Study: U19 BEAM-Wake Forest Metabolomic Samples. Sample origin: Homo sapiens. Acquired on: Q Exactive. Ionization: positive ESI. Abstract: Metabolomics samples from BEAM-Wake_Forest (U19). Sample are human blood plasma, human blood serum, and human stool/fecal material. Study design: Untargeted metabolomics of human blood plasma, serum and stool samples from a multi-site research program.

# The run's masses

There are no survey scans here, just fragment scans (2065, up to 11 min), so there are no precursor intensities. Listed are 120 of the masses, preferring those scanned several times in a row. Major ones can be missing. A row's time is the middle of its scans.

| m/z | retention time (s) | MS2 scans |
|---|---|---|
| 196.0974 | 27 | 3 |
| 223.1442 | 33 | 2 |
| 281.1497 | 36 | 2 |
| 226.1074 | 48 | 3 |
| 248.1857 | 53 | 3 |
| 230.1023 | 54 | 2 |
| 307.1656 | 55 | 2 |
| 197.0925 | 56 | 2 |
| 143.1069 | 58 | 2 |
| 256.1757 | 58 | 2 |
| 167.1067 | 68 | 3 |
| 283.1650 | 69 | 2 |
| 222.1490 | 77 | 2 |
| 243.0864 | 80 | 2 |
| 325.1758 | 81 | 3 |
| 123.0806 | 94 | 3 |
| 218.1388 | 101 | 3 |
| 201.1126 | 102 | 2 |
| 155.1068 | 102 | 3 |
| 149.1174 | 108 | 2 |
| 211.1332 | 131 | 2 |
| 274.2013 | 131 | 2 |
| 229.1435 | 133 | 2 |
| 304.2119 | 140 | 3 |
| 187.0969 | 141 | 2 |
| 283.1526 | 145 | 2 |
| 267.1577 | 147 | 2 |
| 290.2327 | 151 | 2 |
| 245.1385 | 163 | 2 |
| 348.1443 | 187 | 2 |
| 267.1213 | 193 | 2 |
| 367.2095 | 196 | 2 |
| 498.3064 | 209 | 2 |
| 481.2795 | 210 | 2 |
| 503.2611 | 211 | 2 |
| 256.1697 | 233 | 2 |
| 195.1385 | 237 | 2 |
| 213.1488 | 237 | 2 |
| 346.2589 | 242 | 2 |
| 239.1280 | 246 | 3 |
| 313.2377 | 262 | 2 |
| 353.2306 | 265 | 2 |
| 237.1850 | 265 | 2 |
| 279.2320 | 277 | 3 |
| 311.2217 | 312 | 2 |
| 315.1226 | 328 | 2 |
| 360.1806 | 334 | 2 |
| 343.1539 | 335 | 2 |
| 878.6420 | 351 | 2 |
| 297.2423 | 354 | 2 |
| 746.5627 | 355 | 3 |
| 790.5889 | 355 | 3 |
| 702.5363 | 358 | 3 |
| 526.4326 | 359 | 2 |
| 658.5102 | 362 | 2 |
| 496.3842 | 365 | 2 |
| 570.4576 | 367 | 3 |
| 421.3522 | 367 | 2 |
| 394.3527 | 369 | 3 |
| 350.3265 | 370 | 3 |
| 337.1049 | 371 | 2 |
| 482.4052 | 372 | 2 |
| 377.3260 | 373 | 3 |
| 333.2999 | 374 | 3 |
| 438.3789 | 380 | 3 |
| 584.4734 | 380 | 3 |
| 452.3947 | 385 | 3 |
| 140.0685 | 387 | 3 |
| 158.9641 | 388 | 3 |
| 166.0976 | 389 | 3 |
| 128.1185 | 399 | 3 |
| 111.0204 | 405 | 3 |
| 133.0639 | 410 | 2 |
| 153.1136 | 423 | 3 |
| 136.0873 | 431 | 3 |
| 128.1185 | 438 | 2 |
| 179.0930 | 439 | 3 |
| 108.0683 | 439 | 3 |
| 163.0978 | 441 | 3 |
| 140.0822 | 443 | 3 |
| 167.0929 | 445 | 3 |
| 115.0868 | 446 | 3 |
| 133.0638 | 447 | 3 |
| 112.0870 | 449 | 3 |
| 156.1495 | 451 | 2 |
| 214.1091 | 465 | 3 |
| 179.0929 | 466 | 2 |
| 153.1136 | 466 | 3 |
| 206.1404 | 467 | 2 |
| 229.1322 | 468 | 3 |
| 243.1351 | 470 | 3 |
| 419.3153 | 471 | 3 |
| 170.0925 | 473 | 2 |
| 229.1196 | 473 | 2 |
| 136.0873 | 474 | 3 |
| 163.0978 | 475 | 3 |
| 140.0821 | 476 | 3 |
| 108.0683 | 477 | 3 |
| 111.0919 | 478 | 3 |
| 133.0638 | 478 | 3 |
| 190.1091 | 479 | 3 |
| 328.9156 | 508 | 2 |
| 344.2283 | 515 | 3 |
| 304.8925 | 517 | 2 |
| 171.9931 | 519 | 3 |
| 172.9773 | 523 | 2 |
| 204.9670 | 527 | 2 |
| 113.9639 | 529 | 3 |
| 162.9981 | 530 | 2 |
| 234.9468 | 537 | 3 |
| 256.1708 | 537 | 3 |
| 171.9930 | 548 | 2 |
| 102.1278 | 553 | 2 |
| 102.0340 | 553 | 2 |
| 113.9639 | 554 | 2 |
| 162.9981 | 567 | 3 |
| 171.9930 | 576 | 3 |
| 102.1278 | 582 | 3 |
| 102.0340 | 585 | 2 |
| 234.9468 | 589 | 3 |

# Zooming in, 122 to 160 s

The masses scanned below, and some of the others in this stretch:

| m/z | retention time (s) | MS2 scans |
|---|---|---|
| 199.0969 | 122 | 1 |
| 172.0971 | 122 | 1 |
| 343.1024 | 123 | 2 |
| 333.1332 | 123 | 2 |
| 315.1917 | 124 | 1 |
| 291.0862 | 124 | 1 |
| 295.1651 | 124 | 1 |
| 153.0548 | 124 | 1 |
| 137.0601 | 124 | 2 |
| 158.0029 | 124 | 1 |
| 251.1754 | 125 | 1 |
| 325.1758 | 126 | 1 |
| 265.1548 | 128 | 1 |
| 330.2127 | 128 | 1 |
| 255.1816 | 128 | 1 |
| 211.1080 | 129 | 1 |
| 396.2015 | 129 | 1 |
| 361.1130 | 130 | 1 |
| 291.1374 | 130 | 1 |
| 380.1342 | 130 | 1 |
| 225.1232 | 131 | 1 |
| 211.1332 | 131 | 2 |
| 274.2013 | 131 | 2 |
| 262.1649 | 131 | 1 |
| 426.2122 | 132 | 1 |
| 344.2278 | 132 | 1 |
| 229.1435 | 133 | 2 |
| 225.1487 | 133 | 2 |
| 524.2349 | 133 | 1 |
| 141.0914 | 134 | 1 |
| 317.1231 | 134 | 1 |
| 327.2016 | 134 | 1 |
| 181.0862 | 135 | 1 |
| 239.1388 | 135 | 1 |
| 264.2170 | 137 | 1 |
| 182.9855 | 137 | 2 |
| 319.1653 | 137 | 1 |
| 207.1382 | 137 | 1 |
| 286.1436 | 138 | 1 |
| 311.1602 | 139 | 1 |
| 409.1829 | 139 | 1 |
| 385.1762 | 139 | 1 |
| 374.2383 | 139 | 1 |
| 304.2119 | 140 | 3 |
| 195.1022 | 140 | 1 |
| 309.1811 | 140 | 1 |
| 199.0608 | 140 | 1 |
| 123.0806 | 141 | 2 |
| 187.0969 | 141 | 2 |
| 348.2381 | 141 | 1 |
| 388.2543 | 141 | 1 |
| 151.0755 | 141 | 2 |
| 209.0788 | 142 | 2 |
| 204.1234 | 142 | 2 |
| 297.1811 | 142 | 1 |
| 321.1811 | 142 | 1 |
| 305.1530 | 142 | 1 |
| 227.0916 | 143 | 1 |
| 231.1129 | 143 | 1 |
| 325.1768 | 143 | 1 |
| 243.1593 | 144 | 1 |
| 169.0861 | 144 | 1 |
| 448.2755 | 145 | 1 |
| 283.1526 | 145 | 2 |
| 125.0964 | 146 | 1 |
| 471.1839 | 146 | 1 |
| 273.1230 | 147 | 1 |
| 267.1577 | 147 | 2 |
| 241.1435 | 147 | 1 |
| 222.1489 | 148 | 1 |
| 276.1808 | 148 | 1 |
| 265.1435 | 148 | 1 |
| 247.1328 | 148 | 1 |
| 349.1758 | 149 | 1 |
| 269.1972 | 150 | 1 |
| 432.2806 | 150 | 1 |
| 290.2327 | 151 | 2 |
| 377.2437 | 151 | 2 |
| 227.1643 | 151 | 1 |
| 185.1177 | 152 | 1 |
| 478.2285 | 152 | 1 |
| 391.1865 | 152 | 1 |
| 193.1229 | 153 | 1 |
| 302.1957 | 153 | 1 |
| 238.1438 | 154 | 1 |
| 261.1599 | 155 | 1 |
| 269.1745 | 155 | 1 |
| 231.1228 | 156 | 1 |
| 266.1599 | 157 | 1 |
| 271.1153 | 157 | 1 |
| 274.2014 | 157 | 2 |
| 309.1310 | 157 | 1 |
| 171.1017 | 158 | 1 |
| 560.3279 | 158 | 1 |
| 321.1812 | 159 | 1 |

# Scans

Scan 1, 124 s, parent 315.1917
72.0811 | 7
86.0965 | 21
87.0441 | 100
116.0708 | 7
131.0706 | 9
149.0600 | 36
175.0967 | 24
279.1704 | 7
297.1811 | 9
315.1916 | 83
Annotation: Ion C15H27N2O5+, likely [M+H]+ of C15H26N2O5; structure open.
Peak assignments: 72.0811 C4H10N+; 86.0965 C5H12N+; 87.0441 C4H7O2+; 116.0708 C5H10NO2+; 131.0706 C6H11O3+; 149.0600 C9H9O2+; 175.0967 C8H15O4+; 279.1704 C15H23N2O3+ (2 H2O lost); 297.1811 C15H25N2O4+ (H2O lost); 315.1916 C15H27N2O5+ precursor

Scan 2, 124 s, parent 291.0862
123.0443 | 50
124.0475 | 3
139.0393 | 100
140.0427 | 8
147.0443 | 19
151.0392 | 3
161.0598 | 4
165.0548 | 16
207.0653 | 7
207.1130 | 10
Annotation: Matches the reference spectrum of epicatechin. Formula C15H14O6, ion [M+H]+, structure c1(C2Oc3cc(O)cc(O)c3CC2O)ccc(O)c(O)c1. Ambiguous: 3`,4,4`,5,7-Pentahydroxyflavan (Oc1cc(O)c2c(c1)OC(c1ccc(O)c(O)c1)CC2O) fits too.
Peak assignments: 123.0443 C7H7O2+; 139.0393 C7H7O3+; 147.0443 C9H7O2+; 151.0392 C8H7O3+; 161.0598 C10H9O2+; 165.0548 C9H9O3+; 207.0653 C11H11O4+ (C4H4O2 lost)

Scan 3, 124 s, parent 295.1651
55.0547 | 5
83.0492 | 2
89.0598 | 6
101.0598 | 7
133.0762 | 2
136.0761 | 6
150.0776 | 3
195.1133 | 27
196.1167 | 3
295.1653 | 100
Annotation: The ion is C15H23N2O4+.
Peak assignments: 55.0547 C4H7+; 83.0492 C5H7O+; 101.0598 C5H9O2+; 133.0762 C8H9N2+; 136.0761 C8H10NO+; 195.1133 C10H15N2O2+; 295.1653 C15H23N2O4+ precursor

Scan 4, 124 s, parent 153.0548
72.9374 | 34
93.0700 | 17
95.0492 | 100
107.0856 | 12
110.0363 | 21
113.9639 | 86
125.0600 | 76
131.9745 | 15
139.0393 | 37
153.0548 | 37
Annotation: Ion C8H9O3+, likely [M+H]+ of C8H8O3; structure open.
Ranked candidates for C8H8O3 [M+H]+: Vanillin, COc1cc(C=O)ccc1O 0.12; Ortho-Vanillin, COc1cccc(C=O)c1O 0.12; 2-Hydroxy-5-methoxybenzaldehyde, COc1ccc(O)c(C=O)c1 0.11; none of these 0.65
Peak assignments: 95.0492 C6H7O+ (C2H2O2 lost); 110.0363 C6H6O2+•; 125.0600 C7H9O2+ (CO lost); 139.0393 C7H7O3+ (CH2 lost); 153.0548 C8H9O3+ precursor

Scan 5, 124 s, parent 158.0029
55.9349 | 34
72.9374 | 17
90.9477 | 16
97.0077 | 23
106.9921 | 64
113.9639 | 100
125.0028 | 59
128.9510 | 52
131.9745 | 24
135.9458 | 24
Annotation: Likely iron adduct ion: FeC5H10O2+.

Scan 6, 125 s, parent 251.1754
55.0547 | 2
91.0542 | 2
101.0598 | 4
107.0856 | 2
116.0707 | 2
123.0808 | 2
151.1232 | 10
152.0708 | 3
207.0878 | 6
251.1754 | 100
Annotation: Tentative composition C14H23N2O2+. The call may need more than this one scan.
Peak assignments: 55.0547 C4H7+; 91.0542 C7H7+; 101.0598 C5H9O2+; 107.0856 C8H11+; 116.0707 C5H10NO2+; 123.0808 C8H11O+; 151.1232 C9H15N2+; 152.0708 C8H10NO2+ (C6H13N lost); 251.1754 C14H23N2O2+ precursor

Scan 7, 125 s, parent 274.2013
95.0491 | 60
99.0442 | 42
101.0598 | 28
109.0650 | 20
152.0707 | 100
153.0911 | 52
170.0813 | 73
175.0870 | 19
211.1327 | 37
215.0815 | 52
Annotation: Tentative composition C14H28NO4+. A better scan would help confirm this. Much of the strong signal is not assigned to this ion.

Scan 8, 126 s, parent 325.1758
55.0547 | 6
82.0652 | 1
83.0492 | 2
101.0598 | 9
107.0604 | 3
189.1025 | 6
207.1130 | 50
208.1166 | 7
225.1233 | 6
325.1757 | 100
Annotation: Tentative composition C16H25N2O5+. Another ion of the same compound would help confirm this.
Peak assignments: 55.0547 C4H7+; 83.0492 C5H7O+; 101.0598 C5H9O2+; 107.0604 C6H7N2+; 189.1025 C11H13N2O+; 207.1130 C11H15N2O2+; 225.1233 C11H17N2O3+; 325.1757 C16H25N2O5+ precursor

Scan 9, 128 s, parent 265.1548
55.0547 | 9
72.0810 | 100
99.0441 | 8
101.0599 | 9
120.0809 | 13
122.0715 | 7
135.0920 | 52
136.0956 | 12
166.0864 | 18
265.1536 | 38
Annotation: Ion C14H21N2O3+, likely [M+H]+ of C14H20N2O3; structure open.
Ranked candidates for C14H20N2O3 [M+H]+: Valylphenylalanine, CC(C)C(N)C(=O)NC(Cc1ccccc1)C(=O)O 0.20; none of these 0.80
Peak assignments: 55.0547 C4H7+; 72.0810 C4H10N+; 99.0441 C5H7O2+; 101.0599 C5H9O2+; 120.0809 C8H10N+; 135.0920 C8H11N2+; 166.0864 C9H12NO2+ (C5H9NO lost); 265.1536 C14H21N2O3+ precursor

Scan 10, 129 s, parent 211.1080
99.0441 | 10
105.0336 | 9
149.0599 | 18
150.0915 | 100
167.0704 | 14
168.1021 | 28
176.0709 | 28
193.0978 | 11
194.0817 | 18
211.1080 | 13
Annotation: The ion is C10H15N2O3+.
Peak assignments: 99.0441 C5H7O2+; 105.0336 C7H5O+; 149.0599 C9H9O2+ (CH6N2O lost); 150.0915 C9H12NO+ (CH3NO2 lost); 167.0704 C9H11O3+ (CH4N2 lost); 168.1021 C9H14NO2+ (HNCO lost); 176.0709 C10H10NO2+ (H2O + NH3 lost); 193.0978 C10H13N2O2+ (H2O lost); 194.0817 C10H12NO3+ (NH3 lost); 211.1080 C10H15N2O3+ precursor

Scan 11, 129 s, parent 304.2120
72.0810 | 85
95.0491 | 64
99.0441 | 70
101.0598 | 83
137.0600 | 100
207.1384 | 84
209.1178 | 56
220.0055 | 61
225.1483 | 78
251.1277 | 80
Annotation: Tentative composition C15H30NO5+.
Peak assignments: 72.0810 C4H10N+; 95.0491 C6H7O+; 99.0441 C5H7O2+; 101.0598 C5H9O2+; 137.0600 C8H9O2+; 207.1384 C13H19O2+; 209.1178 C12H17O3+; 225.1483 C13H21O3+

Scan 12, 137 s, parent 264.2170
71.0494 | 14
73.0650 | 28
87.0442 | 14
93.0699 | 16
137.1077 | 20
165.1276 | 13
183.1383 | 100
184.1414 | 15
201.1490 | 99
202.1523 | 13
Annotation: The ion is C13H30NO4+.
Peak assignments: 71.0494 C4H7O+; 73.0650 C4H9O+; 87.0442 C4H7O2+; 93.0699 C7H9+; 165.1276 C11H17O+; 183.1383 C11H19O2+; 201.1490 C11H21O3+

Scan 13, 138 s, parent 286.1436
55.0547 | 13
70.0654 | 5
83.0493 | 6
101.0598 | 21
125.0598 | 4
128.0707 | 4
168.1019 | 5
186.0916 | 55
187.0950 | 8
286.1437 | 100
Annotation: Ion C17H20NO3+, likely [M+H]+ of C17H19NO3; structure open.
Peak assignments: 55.0547 C4H7+; 70.0654 C4H8N+; 83.0493 C5H7O+; 101.0598 C5H9O2+; 125.0598 C7H9O2+; 128.0707 C6H10NO2+; 168.1019 C9H14NO2+; 186.0916 C12H12NO+; 286.1437 C17H20NO3+ precursor

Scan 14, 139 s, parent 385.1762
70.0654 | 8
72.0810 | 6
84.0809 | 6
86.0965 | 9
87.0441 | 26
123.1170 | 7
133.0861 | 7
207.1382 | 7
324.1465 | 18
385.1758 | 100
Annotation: Tentative composition C21H25N2O5+.
Ranked candidates for C21H24N2O5 [M+H]+: 2-[N-(2-acetyloxyethyl)-3-benzamidoanilino]ethyl acetate, CC(=O)OCCN(CCOC(C)=O)c1cccc(NC(=O)c2ccccc2)c1 0.15; none of these 0.85
Peak assignments: 70.0654 C4H8N+; 72.0810 C4H10N+; 84.0809 C5H10N+; 86.0965 C5H12N+; 87.0441 C4H7O2+; 123.1170 C9H15+; 207.1382 C13H19O2+; 324.1465 C19H20N2O3+•; 385.1758 C21H25N2O5+ precursor

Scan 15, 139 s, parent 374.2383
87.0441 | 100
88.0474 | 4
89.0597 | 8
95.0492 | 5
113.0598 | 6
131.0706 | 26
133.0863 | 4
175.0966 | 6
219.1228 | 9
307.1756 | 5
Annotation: Tentative composition C15H36NO9+.
Ranked candidates for C15H32O9 [M+NH4]+: COC(O)COCCOCCOCCOCCOCCOCCO 0.41; none of these 0.59
Peak assignments: 87.0441 C4H7O2+; 89.0597 C4H9O2+; 95.0492 C6H7O+; 113.0598 C6H9O2+; 131.0706 C6H11O3+; 133.0863 C6H13O3+; 175.0966 C8H15O4+; 307.1756 C14H27O7+

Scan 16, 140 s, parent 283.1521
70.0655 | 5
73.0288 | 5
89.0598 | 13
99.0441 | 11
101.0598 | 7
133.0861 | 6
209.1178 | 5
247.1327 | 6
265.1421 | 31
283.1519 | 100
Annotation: Precursor loses H2O to 265.1421. By mass alone: 133.0861 C6H13O3+, 101.0598 C5H9O2+, 99.0441 C5H7O2+, 89.0598 C4H9O2+, 73.0288 C3H5O2+, 70.0655 C4H8N+.

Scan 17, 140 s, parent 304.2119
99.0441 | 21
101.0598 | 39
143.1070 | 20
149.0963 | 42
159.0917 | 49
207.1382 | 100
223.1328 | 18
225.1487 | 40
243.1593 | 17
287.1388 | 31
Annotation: Likely the lipid CAR 8:0;O (C15H29NO5, [M+H]+). A better scan would help confirm this.
Peak assignments: 99.0441 C5H7O2+; 101.0598 C5H9O2+; 143.1070 C8H15O2+; 149.0963 C10H13O+; 207.1382 C13H19O2+; 223.1328 C13H19O3+; 225.1487 C13H21O3+; 243.1593 C13H23O4+ (C2H7NO lost)

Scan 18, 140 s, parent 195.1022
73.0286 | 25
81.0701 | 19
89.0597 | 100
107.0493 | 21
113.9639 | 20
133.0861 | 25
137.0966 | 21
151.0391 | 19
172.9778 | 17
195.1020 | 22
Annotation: Ion C11H15O3+, likely [M+H]+ of C11H14O3; structure open.
Peak assignments: 73.0286 C3H5O2+; 81.0701 C6H9+; 107.0493 C7H7O+ (C4H8O2 lost); 137.0966 C9H13O+ (C2H2O2 lost); 151.0391 C8H7O3+ (C3H8 lost); 195.1020 C11H15O3+ precursor

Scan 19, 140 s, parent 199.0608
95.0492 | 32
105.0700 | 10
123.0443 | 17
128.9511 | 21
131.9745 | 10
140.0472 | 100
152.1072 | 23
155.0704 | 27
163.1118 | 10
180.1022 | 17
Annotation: Ion C9H11O5+, likely [M+H]+ of C9H10O5; structure open. A better scan would help confirm this.
Ranked candidates for C9H10O5 [M+H]+: Syringic acid, COc1cc(C(=O)O)cc(OC)c1O 0.22; 3-Hydroxy-4,5-dimethoxybenzoic acid, COc1cc(C(=O)O)cc(O)c1OC 0.10; none of these 0.68
Peak assignments: 95.0492 C6H7O+; 123.0443 C7H7O2+ (C2H4O3 lost); 140.0472 C7H8O3+•; 155.0704 C8H11O3+ (CO2 lost)

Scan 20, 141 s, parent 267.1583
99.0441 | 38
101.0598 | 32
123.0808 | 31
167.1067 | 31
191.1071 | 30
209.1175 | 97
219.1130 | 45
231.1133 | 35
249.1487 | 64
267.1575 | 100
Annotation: Precursor loses H2O to 249.1487. By mass alone: 123.0808 C8H11O+, 101.0598 C5H9O2+, 99.0441 C5H7O2+.

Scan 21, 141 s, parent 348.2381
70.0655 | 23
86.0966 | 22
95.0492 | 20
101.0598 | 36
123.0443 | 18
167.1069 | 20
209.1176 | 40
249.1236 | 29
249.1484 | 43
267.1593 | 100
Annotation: Tentative composition C17H34NO6+.
Peak assignments: 95.0492 C6H7O+; 101.0598 C5H9O2+; 123.0443 C7H7O2+; 167.1069 C10H15O2+; 249.1484 C15H21O3+; 267.1593 C15H23O4+

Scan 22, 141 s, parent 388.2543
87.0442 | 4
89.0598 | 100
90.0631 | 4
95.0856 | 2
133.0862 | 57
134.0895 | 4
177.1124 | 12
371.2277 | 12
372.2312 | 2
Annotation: Tentatively Octaethylene glycol, OCCOCCOCCOCCOCCOCCOCCOCCO (C16H34O9, [M+NH4]+).
Ranked candidates for C16H34O9 [M+NH4]+: Octaethylene glycol, OCCOCCOCCOCCOCCOCCOCCOCCO 0.67; none of these 0.33
Peak assignments: 89.0598 C4H9O2+; 133.0862 C6H13O3+; 177.1124 C8H17O4+; 371.2277 C16H35O9+ (NH3 lost)

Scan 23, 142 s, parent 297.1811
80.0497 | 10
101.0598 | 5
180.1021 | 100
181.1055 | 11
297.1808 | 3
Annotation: The ion is C15H25N2O4+. A better scan would help confirm this.
Peak assignments: 80.0497 C5H6N+; 101.0598 C5H9O2+; 180.1021 C10H14NO2+; 297.1808 C15H25N2O4+ precursor

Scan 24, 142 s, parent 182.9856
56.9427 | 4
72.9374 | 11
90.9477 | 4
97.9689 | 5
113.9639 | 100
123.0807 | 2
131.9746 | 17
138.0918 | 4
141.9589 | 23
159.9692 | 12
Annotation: Likely inorganic or metal-containing ion.

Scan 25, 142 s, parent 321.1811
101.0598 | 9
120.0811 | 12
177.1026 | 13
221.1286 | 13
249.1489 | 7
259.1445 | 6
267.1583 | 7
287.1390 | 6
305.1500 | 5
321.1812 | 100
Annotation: Ranked ion formulas (unconfirmed): C17H25N2O4+ 0.55. Assuming C17H25N2O4+: assigned ions: 305.1500 C16H21N2O4+, 287.1390 C16H19N2O3+, 259.1445 C15H19N2O2+, 249.1489 C15H21O3+, 221.1286 C12H17N2O2+, 177.1026 C10H13N2O+, 120.0811 C8H10N+, 101.0598 C5H9O2+.

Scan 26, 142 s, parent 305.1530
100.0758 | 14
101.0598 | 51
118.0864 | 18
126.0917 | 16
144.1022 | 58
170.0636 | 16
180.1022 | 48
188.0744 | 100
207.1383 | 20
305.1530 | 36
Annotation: Ion C13H25N2O4S+, likely [M+H]+ of C13H24N2O4S; structure open. A better scan would help confirm this.
Peak assignments: 100.0758 C5H10NO+; 101.0598 C5H9O2+; 118.0864 C5H12NO2+; 126.0917 C7H12NO+; 144.1022 C7H14NO2+; 170.0636 C8H12NOS+; 180.1022 C10H14NO2+; 188.0744 C8H14NO2S+; 207.1383 C13H19O2+; 305.1530 C13H25N2O4S+ precursor

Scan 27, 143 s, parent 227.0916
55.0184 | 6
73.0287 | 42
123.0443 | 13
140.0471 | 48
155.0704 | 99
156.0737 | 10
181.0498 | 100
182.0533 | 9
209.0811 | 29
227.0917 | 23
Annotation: [M+H]+ of C11H14O5, probably COc1cc(C(=O)CCO)cc(OC)c1O. Class: Organooxygen compounds.
Ranked candidates for C11H14O5 [M+H]+: COc1cc(C(=O)CCO)cc(OC)c1O 0.73; none of these 0.27
Peak assignments: 55.0184 C3H3O+; 73.0287 C3H5O2+; 123.0443 C7H7O2+; 140.0471 C7H8O3+•; 155.0704 C8H11O3+ (C3H4O2 lost); 181.0498 C9H9O4+ (C2H6O lost); 209.0811 C11H13O4+ (H2O lost); 227.0917 C11H15O5+ precursor

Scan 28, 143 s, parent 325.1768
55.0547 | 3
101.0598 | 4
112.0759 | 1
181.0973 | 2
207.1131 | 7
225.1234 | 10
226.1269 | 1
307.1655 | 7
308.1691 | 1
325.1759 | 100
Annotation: Tentative composition C16H25N2O5+.
Peak assignments: 55.0547 C4H7+; 101.0598 C5H9O2+; 112.0759 C6H10NO+; 181.0973 C9H13N2O2+; 207.1131 C11H15N2O2+; 225.1234 C11H17N2O3+; 307.1655 C16H23N2O4+ (H2O lost); 325.1759 C16H25N2O5+ precursor

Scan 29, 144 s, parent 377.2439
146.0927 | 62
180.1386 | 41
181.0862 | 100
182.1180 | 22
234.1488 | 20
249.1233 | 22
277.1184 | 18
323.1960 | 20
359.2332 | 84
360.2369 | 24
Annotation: Precursor loses H2O to 359.2332. By mass alone: 146.0927 C5H12N3O2+.

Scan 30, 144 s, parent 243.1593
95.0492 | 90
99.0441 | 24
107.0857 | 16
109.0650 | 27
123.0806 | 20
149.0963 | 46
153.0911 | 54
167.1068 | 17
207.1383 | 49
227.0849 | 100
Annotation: Ion C13H23O4+, likely [M+H]+ of C13H22O4; structure open.
Peak assignments: 95.0492 C6H7O+; 99.0441 C5H7O2+; 107.0857 C8H11+; 109.0650 C7H9O+; 123.0806 C8H11O+; 149.0963 C10H13O+; 153.0911 C9H13O2+ (C4H10O2 lost); 167.1068 C10H15O2+ (C3H8O2 lost); 207.1383 C13H19O2+ (2 H2O lost)

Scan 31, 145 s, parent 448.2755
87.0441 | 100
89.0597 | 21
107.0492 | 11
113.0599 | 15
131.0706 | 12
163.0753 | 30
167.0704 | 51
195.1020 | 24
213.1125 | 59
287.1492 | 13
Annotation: Tentative composition C18H42NO11+.
Peak assignments: 87.0441 C4H7O2+; 89.0597 C4H9O2+; 107.0492 C7H7O+; 113.0599 C6H9O2+; 131.0706 C6H11O3+; 163.0753 C10H11O2+; 167.0704 C9H11O3+; 195.1020 C11H15O3+; 213.1125 C11H17O4+

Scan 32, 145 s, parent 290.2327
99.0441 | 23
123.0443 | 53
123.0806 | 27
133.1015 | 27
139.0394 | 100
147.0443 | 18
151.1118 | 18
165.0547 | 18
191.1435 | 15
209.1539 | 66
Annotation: Tentative composition C15H32NO4+. A better scan would help confirm this.
Peak assignments: 99.0441 C5H7O2+; 123.0443 C7H7O2+; 123.0806 C8H11O+; 133.1015 C10H13+; 151.1118 C10H15O+; 191.1435 C13H19O+; 209.1539 C13H21O2+

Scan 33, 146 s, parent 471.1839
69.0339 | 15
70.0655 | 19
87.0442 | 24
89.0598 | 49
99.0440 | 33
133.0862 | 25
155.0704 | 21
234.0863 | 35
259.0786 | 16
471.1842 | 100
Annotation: By mass alone: 155.0704 C8H11O3+, 133.0862 C6H13O3+, 99.0440 C5H7O2+, 89.0598 C4H9O2+, 87.0442 C4H7O2+, 70.0655 C4H8N+, 69.0339 C4H5O+.

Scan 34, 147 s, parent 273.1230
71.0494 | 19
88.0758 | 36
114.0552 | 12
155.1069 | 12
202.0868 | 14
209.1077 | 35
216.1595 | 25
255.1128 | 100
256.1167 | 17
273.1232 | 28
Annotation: Precursor loses H2O to 255.1128, CH2O2 + H2O to 209.1077. Ranked ion formulas (unconfirmed): C15H17N2O3+ 0.86. If right, neutral C15H16N2O3, [M+H]+. Assuming C15H17N2O3+: assigned product ions: 255.1128 C15H15N2O2+, 209.1077 C14H13N2+, 202.0868 C12H12NO2+, 114.0552 C5H8NO2+, 88.0758 C4H10NO+, 71.0494 C4H7O+.

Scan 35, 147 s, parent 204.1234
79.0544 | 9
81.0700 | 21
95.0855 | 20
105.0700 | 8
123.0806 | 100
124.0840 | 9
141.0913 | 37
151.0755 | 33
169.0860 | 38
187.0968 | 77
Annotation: The ion is C9H18NO4+.
Peak assignments: 79.0544 C6H7+; 81.0700 C6H9+; 95.0855 C7H11+; 105.0700 C8H9+; 123.0806 C8H11O+; 141.0913 C8H13O2+ (CH5NO2 lost); 151.0755 C9H11O2+ (2 H2O + NH3 lost); 169.0860 C9H13O3+ (H2O + NH3 lost); 187.0968 C9H15O4+ (NH3 lost)

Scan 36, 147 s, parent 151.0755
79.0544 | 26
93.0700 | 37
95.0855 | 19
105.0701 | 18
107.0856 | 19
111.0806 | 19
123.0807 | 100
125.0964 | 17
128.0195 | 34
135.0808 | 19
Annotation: The ion is C9H11O2+.
Peak assignments: 79.0544 C6H7+ (C3H4O2 lost); 93.0700 C7H9+ (C2H2O2 lost); 95.0855 C7H11+ (C2O2 lost); 105.0701 C8H9+ (CH2O2 lost); 107.0856 C8H11+ (CO2 lost); 123.0807 C8H11O+ (CO lost)

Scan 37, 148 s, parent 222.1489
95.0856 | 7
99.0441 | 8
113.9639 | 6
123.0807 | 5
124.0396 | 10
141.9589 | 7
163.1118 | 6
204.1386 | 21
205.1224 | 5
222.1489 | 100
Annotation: The ion is C13H20NO2+.
Peak assignments: 95.0856 C7H11+; 99.0441 C5H7O2+; 123.0807 C8H11O+ (C5H9NO lost); 124.0396 C6H6NO2+ (C7H14 lost); 163.1118 C11H15O+ (C2H5NO lost); 204.1386 C13H18NO+ (H2O lost); 205.1224 C13H17O2+ (NH3 lost); 222.1489 C13H20NO2+ precursor

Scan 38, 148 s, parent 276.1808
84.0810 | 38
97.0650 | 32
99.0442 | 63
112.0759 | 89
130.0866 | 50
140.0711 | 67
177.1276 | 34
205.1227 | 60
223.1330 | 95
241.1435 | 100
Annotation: The ion is C13H26NO5+.
Peak assignments: 97.0650 C6H9O+; 99.0442 C5H7O2+; 177.1276 C12H17O+; 205.1227 C13H17O2+; 223.1330 C13H19O3+ (2 H2O + NH3 lost); 241.1435 C13H21O4+ (H2O + NH3 lost)

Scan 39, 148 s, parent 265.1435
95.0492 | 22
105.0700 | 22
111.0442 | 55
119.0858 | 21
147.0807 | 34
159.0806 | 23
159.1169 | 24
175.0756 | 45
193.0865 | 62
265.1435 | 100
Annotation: The ion is C15H21O4+.
Peak assignments: 95.0492 C6H7O+; 105.0700 C8H9+; 111.0442 C6H7O2+; 119.0858 C9H11+; 147.0807 C10H11O+; 159.0806 C11H11O+; 159.1169 C12H15+; 175.0756 C11H11O2+ (C4H10O2 lost); 193.0865 C11H13O3+ (C4H8O lost); 265.1435 C15H21O4+ precursor

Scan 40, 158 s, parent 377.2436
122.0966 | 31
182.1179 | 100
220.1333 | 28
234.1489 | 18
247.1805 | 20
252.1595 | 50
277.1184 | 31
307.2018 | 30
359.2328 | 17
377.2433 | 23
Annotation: Ion C21H33N2O4+, likely [M+H]+ of C21H32N2O4; structure open.
Peak assignments: 122.0966 C8H12N+; 182.1179 C10H16NO2+; 220.1333 C13H18NO2+; 234.1489 C14H20NO2+; 247.1805 C15H23N2O+; 252.1595 C14H22NO3+; 277.1184 C14H17N2O4+; 307.2018 C17H27N2O3+ (C4H6O lost); 359.2328 C21H31N2O3+ (H2O lost); 377.2433 C21H33N2O4+ precursor

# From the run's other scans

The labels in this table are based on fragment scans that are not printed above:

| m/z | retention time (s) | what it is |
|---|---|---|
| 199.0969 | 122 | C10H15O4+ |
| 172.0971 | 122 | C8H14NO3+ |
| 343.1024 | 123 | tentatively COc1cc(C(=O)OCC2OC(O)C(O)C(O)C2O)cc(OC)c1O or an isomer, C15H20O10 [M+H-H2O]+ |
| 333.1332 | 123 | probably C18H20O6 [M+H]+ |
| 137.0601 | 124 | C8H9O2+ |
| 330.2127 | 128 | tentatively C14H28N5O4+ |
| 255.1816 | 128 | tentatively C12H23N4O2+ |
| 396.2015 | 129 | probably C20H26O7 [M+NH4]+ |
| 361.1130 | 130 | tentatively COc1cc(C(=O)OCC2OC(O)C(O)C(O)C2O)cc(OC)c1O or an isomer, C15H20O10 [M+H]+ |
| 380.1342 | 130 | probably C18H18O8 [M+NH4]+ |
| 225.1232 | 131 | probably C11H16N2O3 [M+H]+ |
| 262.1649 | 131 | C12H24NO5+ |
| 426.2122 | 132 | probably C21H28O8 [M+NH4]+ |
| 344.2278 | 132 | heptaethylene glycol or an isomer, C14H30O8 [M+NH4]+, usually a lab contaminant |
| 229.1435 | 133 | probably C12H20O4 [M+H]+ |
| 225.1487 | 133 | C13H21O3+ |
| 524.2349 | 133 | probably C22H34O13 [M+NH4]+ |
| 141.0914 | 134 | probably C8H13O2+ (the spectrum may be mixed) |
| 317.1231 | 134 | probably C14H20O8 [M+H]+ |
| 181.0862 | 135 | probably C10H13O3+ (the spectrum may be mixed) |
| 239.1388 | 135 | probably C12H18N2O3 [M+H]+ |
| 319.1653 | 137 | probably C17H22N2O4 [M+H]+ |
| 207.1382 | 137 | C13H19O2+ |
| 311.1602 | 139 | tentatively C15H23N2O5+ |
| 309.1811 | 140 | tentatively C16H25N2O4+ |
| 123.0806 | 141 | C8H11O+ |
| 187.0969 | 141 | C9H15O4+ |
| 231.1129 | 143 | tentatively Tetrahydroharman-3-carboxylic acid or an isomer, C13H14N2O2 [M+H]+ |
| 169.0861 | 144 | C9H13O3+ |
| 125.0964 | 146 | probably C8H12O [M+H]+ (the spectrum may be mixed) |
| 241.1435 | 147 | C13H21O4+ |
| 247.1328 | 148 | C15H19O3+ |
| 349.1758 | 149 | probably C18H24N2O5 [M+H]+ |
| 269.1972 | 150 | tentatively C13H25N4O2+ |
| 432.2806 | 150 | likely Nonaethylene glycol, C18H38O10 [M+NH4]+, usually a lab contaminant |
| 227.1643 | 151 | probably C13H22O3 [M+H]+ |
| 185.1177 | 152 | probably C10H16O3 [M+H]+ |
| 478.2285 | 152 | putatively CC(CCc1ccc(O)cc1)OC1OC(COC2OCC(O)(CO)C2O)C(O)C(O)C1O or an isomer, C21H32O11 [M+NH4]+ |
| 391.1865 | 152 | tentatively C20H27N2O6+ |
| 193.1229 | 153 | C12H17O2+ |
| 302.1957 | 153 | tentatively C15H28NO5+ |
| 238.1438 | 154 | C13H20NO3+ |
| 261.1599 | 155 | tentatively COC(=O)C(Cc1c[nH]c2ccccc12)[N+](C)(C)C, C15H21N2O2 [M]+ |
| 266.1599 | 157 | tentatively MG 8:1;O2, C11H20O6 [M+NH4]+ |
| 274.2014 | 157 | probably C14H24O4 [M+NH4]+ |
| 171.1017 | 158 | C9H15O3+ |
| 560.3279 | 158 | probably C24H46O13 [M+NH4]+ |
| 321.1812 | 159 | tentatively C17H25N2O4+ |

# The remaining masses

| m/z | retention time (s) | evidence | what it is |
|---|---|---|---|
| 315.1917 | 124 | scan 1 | probably C15H26N2O5 [M+H]+ |
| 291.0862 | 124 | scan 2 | putatively epicatechin or an isomer, C15H14O6 [M+H]+ |
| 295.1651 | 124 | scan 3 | C15H23N2O4+ |
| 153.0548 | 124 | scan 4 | probably C8H8O3 [M+H]+ |
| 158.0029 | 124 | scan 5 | probably an iron adduct ion |
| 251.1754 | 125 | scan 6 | tentatively C14H23N2O2+ |
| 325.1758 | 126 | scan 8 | tentatively C16H25N2O5+ |
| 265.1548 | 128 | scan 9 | probably C14H20N2O3 [M+H]+ |
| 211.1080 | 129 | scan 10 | C10H15N2O3+ |
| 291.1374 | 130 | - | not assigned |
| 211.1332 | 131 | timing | probably [M+H-H2O]+ of the molecule that gives 229.1435 (C12H20O4) |
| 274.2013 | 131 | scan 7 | tentatively C14H28NO4+ (the spectrum may be mixed) |
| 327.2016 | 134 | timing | probably [M+H]+ of the molecule that gives 344.2278 (heptaethylene glycol or an isomer), usually a lab contaminant |
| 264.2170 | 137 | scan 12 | C13H30NO4+ |
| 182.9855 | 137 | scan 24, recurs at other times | probably an inorganic or metal-containing ion (perhaps background, or a peak's tail) |
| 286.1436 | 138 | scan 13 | probably C17H19NO3 [M+H]+ |
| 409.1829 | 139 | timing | probably [M+K]+ of the molecule that gives 388.2543 (tentatively Octaethylene glycol), usually a lab contaminant |
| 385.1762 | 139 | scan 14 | tentatively C21H25N2O5+ |
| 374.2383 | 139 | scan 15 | tentatively C15H36NO9+ |
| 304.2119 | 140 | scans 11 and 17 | likely CAR 8:0;O, C15H29NO5 [M+H]+ |
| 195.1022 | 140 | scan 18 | probably C11H14O3 [M+H]+ |
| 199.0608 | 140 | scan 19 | probably C9H10O5 [M+H]+ |
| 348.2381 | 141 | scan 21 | tentatively C17H34NO6+ |
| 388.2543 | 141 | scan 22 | tentatively Octaethylene glycol, C16H34O9 [M+NH4]+, usually a lab contaminant |
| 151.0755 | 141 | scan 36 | C9H11O2+ |
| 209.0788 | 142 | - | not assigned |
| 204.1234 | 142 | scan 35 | C9H18NO4+ |
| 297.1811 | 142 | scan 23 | probably C15H25N2O4+ |
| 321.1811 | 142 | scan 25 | not assigned |
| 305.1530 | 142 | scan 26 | probably C13H24N2O4S [M+H]+ |
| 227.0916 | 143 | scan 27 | likely COc1cc(C(=O)CCO)cc(OC)c1O, C11H14O5 [M+H]+ |
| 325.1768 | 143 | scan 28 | tentatively C16H25N2O5+ |
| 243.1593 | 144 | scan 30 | probably C13H22O4 [M+H]+ |
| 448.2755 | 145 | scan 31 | tentatively C18H42NO11+ |
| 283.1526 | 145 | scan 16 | not assigned |
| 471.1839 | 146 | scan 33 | not assigned |
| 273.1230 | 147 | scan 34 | not assigned |
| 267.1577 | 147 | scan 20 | not assigned |
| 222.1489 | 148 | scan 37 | C13H20NO2+ |
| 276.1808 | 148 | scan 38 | C13H26NO5+ |
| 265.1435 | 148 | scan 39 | C15H21O4+ |
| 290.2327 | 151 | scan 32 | tentatively C15H32NO4+ |
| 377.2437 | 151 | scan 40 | probably C21H32N2O4 [M+H]+ |
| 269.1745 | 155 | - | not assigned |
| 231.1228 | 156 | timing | probably [M+H-H2O]+ of the molecule that gives 266.1599 (tentatively MG 8:1;O2) |
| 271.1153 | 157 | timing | probably [M+Na]+ of the molecule that gives 266.1599 (tentatively MG 8:1;O2) |
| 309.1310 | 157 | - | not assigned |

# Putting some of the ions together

- At 132 s, 2 masses probably come from one molecule, heptaethylene glycol or an isomer (C14H30O8), usually a lab contaminant: 344.2278 [M+NH4]+ and 327.2016 [M+H]+.
- At 133 s, 2 masses probably come from one molecule, C12H20O4: 229.1435 [M+H]+ and 211.1332 [M+H-H2O]+.
- At 141 s, 2 masses probably come from one molecule, tentatively Octaethylene glycol (C16H34O9), usually a lab contaminant: 388.2543 [M+NH4]+ and 409.1829 [M+K]+.
- At 157 s, 3 masses probably come from one molecule, tentatively MG 8:1;O2 (C11H20O6): 266.1599 [M+NH4]+, 271.1153 [M+Na]+ and 231.1228 [M+H-H2O]+.